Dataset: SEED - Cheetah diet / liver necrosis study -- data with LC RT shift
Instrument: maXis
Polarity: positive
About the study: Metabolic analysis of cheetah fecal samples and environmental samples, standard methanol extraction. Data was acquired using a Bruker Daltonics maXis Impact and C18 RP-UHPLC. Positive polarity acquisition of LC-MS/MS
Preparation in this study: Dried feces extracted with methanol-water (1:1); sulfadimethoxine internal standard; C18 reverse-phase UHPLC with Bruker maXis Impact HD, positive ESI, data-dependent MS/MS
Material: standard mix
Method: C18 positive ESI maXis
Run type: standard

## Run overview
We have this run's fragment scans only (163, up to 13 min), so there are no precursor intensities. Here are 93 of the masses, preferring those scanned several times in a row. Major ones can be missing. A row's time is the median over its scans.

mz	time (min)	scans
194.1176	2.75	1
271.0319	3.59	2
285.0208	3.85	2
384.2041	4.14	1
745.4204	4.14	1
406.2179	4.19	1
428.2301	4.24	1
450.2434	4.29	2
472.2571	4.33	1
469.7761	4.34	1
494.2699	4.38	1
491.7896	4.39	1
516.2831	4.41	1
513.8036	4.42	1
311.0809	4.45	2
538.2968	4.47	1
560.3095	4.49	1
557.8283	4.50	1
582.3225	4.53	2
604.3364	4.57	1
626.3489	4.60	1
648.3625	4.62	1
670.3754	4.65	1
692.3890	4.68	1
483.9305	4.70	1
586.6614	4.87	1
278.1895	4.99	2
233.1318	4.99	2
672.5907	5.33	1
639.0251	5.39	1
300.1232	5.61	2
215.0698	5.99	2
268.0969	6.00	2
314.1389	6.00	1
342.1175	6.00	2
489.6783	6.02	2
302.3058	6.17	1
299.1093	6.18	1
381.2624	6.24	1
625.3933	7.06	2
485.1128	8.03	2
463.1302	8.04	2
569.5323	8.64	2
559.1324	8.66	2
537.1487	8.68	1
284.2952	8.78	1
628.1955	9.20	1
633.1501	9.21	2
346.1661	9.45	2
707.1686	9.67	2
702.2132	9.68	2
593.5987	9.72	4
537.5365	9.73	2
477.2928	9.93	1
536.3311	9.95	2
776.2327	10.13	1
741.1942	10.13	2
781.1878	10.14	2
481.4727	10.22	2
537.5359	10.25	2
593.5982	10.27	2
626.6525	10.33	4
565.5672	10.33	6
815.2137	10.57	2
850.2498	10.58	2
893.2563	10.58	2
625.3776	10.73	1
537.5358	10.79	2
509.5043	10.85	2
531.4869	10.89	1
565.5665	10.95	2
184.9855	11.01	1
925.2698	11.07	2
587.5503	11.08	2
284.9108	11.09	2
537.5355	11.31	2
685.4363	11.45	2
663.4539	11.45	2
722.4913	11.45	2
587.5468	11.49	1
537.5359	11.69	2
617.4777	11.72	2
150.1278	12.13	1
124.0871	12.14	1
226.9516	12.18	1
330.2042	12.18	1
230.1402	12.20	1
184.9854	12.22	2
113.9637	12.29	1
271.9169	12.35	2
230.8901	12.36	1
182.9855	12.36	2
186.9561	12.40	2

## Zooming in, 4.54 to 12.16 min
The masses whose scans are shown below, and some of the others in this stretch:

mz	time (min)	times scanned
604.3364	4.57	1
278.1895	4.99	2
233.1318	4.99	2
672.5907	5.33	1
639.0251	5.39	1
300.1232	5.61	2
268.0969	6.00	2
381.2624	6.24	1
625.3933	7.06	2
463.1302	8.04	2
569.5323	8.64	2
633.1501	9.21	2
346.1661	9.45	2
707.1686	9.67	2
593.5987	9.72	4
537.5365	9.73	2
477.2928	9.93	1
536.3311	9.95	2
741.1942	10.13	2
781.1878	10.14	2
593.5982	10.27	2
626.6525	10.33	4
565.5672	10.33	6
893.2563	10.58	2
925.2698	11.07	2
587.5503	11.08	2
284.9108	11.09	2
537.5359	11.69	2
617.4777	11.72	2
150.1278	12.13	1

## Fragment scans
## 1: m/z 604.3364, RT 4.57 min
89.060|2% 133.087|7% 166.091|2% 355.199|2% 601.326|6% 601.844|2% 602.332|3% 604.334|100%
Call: Ion formula probably C27H50N5O8S+. This scan alone may not settle the call.

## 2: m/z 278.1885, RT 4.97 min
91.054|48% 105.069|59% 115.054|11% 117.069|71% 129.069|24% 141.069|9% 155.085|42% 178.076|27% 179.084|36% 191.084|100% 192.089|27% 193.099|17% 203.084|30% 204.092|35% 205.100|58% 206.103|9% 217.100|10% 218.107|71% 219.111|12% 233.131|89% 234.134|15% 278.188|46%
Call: Losses from the precursor: C2H7N to 233.131. By mass alone: 129.069 C10H9+, 117.069 C9H9+, 115.054 C9H7+, 105.069 C8H9+, 91.054 C7H7+.

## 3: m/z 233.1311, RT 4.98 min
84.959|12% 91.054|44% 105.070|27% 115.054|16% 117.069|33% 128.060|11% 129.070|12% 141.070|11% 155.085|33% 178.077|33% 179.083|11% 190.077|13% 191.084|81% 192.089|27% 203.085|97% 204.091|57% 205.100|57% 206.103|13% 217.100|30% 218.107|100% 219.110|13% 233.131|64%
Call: Losses from the precursor: C2H4 to 205.100, C3H6 to 191.084, C6H6 to 155.085. By mass alone: 141.070 C11H9+, 129.070 C10H9+, 117.069 C9H9+, 115.054 C9H7+, 105.070 C8H9+, 91.054 C7H7+.

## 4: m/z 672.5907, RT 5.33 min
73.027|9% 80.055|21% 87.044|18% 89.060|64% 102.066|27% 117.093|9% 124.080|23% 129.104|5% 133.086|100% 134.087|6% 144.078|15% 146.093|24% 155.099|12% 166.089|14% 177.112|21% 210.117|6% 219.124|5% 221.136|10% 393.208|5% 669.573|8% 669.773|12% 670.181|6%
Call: By mass alone: 133.086 C6H13O3+, 89.060 C4H9O2+, 87.044 C4H7O2+.

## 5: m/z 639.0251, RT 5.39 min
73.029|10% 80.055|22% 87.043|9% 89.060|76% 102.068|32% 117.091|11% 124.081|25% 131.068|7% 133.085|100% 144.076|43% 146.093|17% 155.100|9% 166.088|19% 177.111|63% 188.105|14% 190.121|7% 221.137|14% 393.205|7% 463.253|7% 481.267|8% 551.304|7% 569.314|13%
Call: By mass alone: 144.076 C5H10N3O2+, 89.060 C4H9O2+, 73.029 C3H5O2+.

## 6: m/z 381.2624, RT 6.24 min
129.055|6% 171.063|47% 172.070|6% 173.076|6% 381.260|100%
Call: Ion formula probably C20H38NaO5+. Estimated probability 0.67.
Annotated peaks:
- 129.055: C6H9O3+
- 171.063: C6H12NaO4+
- 381.260: precursor

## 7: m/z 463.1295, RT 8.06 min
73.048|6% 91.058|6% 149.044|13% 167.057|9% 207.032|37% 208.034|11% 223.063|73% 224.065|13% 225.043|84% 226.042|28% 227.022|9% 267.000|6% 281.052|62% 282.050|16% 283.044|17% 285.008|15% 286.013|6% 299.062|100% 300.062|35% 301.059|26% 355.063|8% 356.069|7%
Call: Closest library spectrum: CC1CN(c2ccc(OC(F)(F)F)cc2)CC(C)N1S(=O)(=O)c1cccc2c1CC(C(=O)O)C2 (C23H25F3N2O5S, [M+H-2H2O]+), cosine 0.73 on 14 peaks; too weak to name it.

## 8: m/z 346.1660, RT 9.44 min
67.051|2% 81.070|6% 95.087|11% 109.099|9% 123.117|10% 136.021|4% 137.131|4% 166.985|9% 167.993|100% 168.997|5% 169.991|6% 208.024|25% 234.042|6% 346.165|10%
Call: Ion formula probably C19H24NO5+. The call may need more than this one scan. Estimated probability 0.62.
Annotated peaks:
- 81.070: C6H9+
- 123.117: C9H15+
- 208.024: C9H6NO5+ (C10H18 lost)
- 346.165: precursor

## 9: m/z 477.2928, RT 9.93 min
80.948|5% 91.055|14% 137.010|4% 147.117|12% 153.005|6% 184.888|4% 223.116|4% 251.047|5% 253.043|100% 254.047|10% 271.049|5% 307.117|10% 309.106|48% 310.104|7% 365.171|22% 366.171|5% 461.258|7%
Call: By mass alone: 147.117 C11H15+, 91.055 C7H7+.

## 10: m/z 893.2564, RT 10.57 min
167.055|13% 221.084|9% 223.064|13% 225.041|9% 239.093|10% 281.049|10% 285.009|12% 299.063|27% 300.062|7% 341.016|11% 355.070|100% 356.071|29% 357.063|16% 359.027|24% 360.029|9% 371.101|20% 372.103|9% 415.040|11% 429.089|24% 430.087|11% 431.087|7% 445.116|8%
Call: Likely siloxane background ion. Estimated probability 0.95.

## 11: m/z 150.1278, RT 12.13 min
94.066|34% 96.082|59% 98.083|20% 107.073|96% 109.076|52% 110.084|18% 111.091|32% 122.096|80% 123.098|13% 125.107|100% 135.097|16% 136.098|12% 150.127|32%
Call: The ion is C10H16N+. Some main peaks are unassigned, so the spectrum may be mixed.

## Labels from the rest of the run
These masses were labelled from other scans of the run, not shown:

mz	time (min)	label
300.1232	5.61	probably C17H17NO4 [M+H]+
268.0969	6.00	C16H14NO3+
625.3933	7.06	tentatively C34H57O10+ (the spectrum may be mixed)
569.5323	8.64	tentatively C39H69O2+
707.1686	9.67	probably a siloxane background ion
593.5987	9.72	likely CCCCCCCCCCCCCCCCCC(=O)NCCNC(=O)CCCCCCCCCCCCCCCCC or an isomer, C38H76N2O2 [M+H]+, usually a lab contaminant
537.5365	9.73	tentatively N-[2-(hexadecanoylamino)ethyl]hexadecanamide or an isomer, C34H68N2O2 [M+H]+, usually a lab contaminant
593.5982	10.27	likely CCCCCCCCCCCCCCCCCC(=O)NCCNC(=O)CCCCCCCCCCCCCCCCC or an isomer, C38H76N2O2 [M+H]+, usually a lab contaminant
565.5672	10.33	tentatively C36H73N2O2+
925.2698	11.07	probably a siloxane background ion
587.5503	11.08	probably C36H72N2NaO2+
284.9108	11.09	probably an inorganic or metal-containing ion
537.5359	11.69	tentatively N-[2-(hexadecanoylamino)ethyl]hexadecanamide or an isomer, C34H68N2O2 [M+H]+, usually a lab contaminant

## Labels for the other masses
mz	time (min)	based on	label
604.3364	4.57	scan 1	tentatively C27H50N5O8S+
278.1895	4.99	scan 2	no label
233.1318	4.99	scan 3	no label
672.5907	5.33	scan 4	no label
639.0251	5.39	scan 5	no label
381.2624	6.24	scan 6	tentatively C20H38NaO5+
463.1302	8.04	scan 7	no label
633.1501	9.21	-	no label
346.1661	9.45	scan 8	tentatively C19H24NO5+
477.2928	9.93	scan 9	no label
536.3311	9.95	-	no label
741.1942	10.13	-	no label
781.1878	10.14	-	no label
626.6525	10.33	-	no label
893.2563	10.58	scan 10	probably a siloxane background ion
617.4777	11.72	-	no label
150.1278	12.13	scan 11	probably C10H16N+ (the spectrum may be mixed)